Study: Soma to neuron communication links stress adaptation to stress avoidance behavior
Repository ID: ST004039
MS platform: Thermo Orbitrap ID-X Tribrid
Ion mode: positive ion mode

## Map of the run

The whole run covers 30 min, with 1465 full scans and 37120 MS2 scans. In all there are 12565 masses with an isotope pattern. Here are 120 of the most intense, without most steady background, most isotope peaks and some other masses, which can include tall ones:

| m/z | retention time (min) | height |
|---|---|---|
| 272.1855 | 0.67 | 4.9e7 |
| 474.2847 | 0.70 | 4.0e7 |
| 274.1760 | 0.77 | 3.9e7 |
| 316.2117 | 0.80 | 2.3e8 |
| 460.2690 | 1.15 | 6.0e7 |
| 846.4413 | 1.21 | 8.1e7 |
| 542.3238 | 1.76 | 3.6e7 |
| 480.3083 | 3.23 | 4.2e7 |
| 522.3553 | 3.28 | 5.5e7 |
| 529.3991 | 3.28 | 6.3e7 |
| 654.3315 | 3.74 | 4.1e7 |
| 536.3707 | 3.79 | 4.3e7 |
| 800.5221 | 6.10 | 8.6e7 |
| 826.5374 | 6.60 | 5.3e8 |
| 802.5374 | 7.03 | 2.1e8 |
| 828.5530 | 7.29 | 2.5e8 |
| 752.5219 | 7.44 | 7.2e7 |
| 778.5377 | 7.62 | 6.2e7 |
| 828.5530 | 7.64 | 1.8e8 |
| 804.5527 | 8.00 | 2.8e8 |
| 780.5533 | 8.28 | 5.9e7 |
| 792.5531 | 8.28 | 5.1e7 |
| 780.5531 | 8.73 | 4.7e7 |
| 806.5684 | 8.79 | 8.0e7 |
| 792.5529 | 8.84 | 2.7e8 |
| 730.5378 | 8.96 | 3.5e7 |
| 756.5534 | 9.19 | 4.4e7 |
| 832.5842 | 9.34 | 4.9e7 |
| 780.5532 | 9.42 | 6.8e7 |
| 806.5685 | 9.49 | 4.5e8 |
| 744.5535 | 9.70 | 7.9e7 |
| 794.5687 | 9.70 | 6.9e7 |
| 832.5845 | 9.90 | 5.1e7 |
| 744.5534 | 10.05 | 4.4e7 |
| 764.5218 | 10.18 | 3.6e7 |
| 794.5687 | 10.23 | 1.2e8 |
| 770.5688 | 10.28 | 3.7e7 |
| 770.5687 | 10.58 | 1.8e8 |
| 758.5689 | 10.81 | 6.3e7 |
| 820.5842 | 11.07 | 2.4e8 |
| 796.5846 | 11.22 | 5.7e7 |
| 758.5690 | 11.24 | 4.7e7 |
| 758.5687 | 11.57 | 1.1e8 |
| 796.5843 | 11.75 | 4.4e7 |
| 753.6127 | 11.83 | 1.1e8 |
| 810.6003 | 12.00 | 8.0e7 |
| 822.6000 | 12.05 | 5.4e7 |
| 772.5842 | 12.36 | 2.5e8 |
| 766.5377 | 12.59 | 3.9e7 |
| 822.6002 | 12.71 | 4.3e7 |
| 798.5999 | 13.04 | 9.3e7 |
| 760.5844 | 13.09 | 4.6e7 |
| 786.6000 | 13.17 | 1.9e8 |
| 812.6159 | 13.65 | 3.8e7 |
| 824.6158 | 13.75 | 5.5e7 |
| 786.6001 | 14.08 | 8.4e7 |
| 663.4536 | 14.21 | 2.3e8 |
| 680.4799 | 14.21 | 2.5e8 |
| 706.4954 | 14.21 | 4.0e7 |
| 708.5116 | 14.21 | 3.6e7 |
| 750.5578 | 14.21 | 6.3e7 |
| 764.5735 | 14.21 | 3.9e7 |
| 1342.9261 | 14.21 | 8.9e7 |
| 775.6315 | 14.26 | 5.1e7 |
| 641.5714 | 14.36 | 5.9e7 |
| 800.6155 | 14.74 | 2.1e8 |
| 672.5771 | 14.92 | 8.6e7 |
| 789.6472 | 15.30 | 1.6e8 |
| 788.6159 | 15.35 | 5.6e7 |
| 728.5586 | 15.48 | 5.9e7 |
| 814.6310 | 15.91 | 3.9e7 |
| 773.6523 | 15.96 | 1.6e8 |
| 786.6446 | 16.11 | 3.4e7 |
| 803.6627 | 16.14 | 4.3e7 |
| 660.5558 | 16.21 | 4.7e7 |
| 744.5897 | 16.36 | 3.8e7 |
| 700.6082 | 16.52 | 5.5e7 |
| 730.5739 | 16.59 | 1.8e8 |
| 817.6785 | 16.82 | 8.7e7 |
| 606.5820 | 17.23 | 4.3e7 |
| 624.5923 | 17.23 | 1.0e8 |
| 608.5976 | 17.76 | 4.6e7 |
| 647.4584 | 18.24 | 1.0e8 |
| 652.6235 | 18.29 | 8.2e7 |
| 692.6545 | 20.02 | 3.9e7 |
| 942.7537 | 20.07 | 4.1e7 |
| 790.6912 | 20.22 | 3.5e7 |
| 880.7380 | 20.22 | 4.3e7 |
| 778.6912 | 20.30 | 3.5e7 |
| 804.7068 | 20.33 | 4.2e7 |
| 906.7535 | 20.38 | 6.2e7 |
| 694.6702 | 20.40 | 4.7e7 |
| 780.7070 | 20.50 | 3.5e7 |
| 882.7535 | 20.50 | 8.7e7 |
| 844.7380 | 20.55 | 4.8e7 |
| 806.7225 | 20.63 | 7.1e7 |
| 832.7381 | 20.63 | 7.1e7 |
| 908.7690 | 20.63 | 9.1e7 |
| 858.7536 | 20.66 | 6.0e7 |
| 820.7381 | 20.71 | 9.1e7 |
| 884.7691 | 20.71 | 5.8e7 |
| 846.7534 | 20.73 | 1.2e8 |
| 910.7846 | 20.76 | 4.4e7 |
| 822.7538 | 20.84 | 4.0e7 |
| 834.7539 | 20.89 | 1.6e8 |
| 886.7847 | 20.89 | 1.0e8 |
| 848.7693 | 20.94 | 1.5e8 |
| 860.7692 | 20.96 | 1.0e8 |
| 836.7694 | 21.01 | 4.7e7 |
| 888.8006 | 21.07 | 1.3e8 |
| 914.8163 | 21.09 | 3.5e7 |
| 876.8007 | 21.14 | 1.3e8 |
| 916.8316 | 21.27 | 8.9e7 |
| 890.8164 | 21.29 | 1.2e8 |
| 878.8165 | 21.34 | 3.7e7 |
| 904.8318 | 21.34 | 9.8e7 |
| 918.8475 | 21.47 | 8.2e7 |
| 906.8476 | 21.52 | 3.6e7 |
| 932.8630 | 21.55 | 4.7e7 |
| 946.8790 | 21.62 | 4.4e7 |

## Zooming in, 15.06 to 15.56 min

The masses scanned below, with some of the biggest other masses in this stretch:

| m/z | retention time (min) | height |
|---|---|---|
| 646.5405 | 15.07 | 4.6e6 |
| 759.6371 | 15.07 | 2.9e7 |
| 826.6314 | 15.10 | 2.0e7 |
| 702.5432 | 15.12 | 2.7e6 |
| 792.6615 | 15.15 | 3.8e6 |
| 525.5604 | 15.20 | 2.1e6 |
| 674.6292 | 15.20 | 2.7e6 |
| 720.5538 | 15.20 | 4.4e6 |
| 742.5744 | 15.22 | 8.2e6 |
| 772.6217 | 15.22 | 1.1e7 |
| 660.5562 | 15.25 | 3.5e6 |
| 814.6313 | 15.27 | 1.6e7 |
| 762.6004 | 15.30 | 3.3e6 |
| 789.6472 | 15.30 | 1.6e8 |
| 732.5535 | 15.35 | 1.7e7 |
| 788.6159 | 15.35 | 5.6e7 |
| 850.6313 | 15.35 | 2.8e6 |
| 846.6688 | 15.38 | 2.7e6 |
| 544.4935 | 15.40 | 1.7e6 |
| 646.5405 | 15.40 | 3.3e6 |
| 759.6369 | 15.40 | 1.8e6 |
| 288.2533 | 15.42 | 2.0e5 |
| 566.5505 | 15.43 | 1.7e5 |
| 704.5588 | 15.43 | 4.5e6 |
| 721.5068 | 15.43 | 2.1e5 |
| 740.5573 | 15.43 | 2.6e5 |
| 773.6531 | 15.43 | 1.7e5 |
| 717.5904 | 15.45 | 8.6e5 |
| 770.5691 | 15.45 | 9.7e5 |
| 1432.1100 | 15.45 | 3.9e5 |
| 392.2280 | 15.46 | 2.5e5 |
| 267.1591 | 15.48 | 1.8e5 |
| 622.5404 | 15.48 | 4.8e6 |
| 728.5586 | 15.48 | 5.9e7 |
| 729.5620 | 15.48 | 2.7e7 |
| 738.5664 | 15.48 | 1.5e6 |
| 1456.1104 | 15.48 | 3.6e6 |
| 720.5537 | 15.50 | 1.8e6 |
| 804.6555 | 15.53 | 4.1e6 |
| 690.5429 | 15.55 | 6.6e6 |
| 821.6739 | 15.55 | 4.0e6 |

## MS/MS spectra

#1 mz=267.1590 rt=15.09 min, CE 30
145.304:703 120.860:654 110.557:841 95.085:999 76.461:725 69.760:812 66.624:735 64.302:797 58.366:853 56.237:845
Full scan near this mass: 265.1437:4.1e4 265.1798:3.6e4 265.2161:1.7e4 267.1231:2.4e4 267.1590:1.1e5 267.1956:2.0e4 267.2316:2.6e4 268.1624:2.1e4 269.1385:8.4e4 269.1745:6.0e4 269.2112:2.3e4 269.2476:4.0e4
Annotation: Ion formula probably C15H23O4+. A better scan would help confirm this. Some main peaks are unassigned, so the spectrum may be mixed.

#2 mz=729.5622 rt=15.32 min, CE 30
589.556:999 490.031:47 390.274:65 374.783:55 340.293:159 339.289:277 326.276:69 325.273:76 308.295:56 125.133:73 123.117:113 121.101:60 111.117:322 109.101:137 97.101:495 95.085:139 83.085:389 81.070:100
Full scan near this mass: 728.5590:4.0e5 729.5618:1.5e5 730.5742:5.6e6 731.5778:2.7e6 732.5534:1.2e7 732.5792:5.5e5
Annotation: The ion is C41H79NO7P+. What was isolated is the M+1 isotope of that ion.

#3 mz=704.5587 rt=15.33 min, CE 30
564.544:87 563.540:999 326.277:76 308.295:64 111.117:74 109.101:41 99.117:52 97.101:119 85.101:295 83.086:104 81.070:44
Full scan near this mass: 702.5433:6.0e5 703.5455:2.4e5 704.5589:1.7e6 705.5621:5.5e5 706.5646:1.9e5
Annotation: The ion is C39H79NO7P+. Likely class: Glycerophospholipids.
Peak formulas, by exact mass: 81.070: C6H9+; 83.086: C6H11+; 85.101: C6H13+; 97.101: C7H13+; 99.117: C7H15+; 109.101: C8H13+; 111.117: C8H15+; 308.295: C20H38NO+; 563.540: C37H71O3+

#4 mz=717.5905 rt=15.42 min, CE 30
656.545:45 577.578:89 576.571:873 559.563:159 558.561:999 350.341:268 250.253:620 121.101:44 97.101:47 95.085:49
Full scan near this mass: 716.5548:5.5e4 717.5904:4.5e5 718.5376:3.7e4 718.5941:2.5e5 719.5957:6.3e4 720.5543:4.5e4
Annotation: Probably PE-Cer 38:1;O2, C40H81N2O6P, as [M+H]+.
Peak formulas, by exact mass: 95.085: C7H11+; 97.101: C7H13+; 121.101: C9H13+; 250.253: C17H32N+; 350.341: C23H44NO+; 558.561: C38H72NO+; 576.571: C38H74NO2+

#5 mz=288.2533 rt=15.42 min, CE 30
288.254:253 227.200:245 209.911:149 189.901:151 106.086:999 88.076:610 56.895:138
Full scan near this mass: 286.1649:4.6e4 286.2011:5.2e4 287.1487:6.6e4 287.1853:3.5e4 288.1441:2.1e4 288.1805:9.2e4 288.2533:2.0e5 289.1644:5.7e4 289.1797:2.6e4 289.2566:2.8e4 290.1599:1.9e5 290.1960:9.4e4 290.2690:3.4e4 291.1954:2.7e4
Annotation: [M+H]+ of C16H33NO3: Lauryl diethanolamide, CCCCCCCCCCCC(=O)N(CCO)CCO, or an isomer much like it. Likely class: Fatty Acyls.
Candidates for C16H33NO3 [M+H]+, with the chance of each: Lauryl diethanolamide, CCCCCCCCCCCC(=O)N(CCO)CCO: 0.16; other: 0.84
Peak formulas, by exact mass: 88.076: C4H10NO+; 106.086: C4H12NO2+; 227.200: C14H27O2+ loss of C2H7NO; 288.254: precursor

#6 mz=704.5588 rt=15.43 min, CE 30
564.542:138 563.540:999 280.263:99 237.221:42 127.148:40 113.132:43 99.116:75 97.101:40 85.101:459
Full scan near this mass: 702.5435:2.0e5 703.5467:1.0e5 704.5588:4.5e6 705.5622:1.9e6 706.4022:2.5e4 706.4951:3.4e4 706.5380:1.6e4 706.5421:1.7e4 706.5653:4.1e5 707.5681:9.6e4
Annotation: The ion is C39H79NO7P+. Likely class: Glycerophospholipids.
Peak formulas, by exact mass: 85.101: C6H13+; 97.101: C7H13+; 99.116: C7H15+; 113.132: C8H17+; 127.148: C9H19+; 237.221: C16H29O+; 280.263: C18H34NO+; 563.540: C37H71O3+

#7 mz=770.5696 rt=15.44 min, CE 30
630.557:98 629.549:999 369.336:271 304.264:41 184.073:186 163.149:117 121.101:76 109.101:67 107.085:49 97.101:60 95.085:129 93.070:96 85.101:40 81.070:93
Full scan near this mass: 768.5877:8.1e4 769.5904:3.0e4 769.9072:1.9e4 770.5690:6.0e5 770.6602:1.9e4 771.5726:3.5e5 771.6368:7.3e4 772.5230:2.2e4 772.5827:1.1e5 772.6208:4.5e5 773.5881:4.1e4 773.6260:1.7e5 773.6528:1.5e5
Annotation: The ion is C43H81NO8P+.
Peak formulas, by exact mass: 81.070: C6H9+; 85.101: C6H13+; 93.070: C7H9+; 95.085: C7H11+; 97.101: C7H13+; 107.085: C8H11+; 109.101: C8H13+; 121.101: C9H13+; 163.149: C12H19+; 184.073: C5H15NO4P+; 369.336: C23H45O3+; 629.549: C41H73O4+; 630.557: C37H77NO4P+

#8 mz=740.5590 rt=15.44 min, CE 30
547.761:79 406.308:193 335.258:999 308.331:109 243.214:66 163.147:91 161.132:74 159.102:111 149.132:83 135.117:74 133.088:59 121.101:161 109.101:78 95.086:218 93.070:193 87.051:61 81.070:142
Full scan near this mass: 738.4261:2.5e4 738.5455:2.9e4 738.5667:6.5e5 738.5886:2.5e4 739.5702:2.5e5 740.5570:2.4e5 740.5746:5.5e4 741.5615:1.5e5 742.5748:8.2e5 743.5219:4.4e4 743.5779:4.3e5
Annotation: The ion is C42H79NO7P+. Likely class: Glycerophospholipids.
Peak formulas, by exact mass: 81.070: C6H9+; 93.070: C7H9+; 95.086: C7H11+; 109.101: C8H13+; 121.101: C9H13+; 135.117: C10H15+; 149.132: C11H17+; 159.102: C8H15O3+; 161.132: C12H17+; 163.147: C12H19+; 308.331: C21H42N+; 335.258: C21H35O3+; 406.308: C21H45NO4P+

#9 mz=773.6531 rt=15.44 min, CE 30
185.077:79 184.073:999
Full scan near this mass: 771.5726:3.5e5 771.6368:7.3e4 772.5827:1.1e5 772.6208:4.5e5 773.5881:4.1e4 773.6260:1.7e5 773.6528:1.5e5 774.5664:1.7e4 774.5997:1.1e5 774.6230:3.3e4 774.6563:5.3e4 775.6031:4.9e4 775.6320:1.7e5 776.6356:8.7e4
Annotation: Lipid SM 39:1;O2 (C44H89N2O6P, [M+H]+); chains and positions are not fixed.
Peak formulas, by exact mass: 184.073: C5H15NO4P+

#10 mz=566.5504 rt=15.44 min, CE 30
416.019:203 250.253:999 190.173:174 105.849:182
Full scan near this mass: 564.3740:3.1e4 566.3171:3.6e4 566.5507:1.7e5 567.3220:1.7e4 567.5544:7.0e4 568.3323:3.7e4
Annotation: The ion is C36H72NO3+.

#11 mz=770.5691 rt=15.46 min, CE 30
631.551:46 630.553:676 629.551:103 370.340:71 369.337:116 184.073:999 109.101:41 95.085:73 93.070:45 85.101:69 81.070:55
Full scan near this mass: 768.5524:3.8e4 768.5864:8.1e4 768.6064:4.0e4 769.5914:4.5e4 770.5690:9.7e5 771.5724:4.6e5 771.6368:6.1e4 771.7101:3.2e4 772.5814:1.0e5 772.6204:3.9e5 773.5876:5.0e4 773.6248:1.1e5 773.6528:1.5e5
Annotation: The ion is C43H81NO8P+. Likely class: Glycerophospholipids.
Peak formulas, by exact mass: 81.070: C6H9+; 85.101: C6H13+; 93.070: C7H9+; 95.085: C7H11+; 109.101: C8H13+; 184.073: C5H15NO4P+; 369.337: C23H45O3+; 629.551: C41H73O4+

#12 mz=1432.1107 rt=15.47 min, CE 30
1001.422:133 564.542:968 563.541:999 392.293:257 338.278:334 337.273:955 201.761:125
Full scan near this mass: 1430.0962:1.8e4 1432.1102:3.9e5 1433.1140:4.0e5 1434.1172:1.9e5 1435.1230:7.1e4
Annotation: Ion formula probably C80H157N2O14P2+. Another ion of the same compound would help confirm this. Some main peaks are unassigned, so the spectrum may be mixed.

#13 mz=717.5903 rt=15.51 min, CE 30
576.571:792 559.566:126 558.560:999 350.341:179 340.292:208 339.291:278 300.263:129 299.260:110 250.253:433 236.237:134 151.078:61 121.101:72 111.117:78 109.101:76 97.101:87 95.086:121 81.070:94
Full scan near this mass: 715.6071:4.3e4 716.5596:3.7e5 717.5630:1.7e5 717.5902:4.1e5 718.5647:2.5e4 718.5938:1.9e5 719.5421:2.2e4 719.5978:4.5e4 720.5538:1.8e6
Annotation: Probably PE-Cer 38:1;O2, C40H81N2O6P, as [M+H]+.
Peak formulas, by exact mass: 81.070: C6H9+; 95.086: C7H11+; 97.101: C7H13+; 109.101: C8H13+; 111.117: C8H15+; 121.101: C9H13+; 236.237: C16H30N+; 250.253: C17H32N+; 350.341: C23H44NO+; 558.560: C38H72NO+; 576.571: C38H74NO2+

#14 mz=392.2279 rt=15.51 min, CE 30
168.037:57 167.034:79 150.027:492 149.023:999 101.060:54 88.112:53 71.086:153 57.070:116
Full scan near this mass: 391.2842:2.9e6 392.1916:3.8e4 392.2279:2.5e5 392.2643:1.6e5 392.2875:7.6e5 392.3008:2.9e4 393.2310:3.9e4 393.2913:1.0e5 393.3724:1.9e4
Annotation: Ion formula probably C18H34NO8+. The call may need more than this one scan. The spectrum may be mixed.
Peak formulas, by exact mass: 57.070: C4H9+; 71.086: C5H11+; 101.060: C5H9O2+; 149.023: C8H5O3+; 167.034: C8H7O4+

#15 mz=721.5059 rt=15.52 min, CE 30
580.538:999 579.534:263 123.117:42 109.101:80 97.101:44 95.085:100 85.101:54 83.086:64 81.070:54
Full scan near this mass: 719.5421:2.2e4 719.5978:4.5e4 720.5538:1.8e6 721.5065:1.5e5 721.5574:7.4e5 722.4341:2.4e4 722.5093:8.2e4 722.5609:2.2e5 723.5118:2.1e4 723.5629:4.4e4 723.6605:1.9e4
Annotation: Low-mass fragments fit 109.101 C8H13+, 95.085 C7H11+, 85.101 C6H13+, 83.086 C6H11+, 81.070 C6H9+. The spectrum may be mixed.

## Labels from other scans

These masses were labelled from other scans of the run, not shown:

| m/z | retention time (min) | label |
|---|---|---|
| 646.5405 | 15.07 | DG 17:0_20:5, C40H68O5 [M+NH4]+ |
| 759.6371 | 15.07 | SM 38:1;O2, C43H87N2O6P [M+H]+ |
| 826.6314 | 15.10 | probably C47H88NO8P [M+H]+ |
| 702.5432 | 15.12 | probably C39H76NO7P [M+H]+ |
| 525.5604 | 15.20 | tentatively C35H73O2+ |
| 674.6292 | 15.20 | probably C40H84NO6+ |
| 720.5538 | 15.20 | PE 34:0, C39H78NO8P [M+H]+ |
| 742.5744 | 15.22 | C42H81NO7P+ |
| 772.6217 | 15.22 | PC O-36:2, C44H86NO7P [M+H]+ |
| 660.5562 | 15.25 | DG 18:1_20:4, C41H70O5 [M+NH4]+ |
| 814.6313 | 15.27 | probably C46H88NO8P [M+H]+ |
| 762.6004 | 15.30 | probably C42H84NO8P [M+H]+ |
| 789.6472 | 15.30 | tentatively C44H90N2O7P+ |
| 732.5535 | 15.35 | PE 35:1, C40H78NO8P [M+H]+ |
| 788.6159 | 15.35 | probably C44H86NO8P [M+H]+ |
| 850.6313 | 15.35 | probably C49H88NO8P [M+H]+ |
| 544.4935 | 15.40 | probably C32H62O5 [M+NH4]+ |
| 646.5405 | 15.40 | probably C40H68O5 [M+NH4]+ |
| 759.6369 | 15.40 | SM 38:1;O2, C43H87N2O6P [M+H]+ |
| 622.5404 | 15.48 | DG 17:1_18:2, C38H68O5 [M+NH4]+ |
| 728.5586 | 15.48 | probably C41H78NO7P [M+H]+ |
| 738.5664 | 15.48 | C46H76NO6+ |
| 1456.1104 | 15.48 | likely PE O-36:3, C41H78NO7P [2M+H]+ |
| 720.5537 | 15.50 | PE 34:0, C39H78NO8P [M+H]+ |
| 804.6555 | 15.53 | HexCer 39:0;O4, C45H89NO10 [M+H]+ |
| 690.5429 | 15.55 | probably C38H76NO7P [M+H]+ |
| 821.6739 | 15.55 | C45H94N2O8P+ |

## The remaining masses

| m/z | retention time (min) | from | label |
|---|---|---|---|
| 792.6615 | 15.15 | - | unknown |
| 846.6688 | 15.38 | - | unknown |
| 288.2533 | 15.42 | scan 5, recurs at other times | Lauryl diethanolamide or an isomer, C16H33NO3 [M+H]+, usually a lab contaminant (perhaps background, or a peak's tail) |
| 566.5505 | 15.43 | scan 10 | probably C36H72NO3+ |
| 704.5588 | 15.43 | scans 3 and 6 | C39H79NO7P+ |
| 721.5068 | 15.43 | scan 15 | unknown |
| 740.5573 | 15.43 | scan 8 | C42H79NO7P+ |
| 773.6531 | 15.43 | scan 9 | SM 39:1;O2, C44H89N2O6P [M+H]+ |
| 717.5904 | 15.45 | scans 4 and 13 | likely PE-Cer 38:1;O2, C40H81N2O6P [M+H]+ |
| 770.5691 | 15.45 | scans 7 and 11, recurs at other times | C43H81NO8P+ (perhaps background, or a peak's tail) |
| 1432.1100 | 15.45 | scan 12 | tentatively C80H157N2O14P2+ (the spectrum may be mixed) |
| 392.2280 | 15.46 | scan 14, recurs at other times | tentatively C18H34NO8+ (the spectrum may be mixed) (perhaps background, or a peak's tail) |
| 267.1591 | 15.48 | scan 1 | tentatively C15H23O4+ (the spectrum may be mixed) |
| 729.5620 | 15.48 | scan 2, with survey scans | probably an isotope peak of 728.5586 |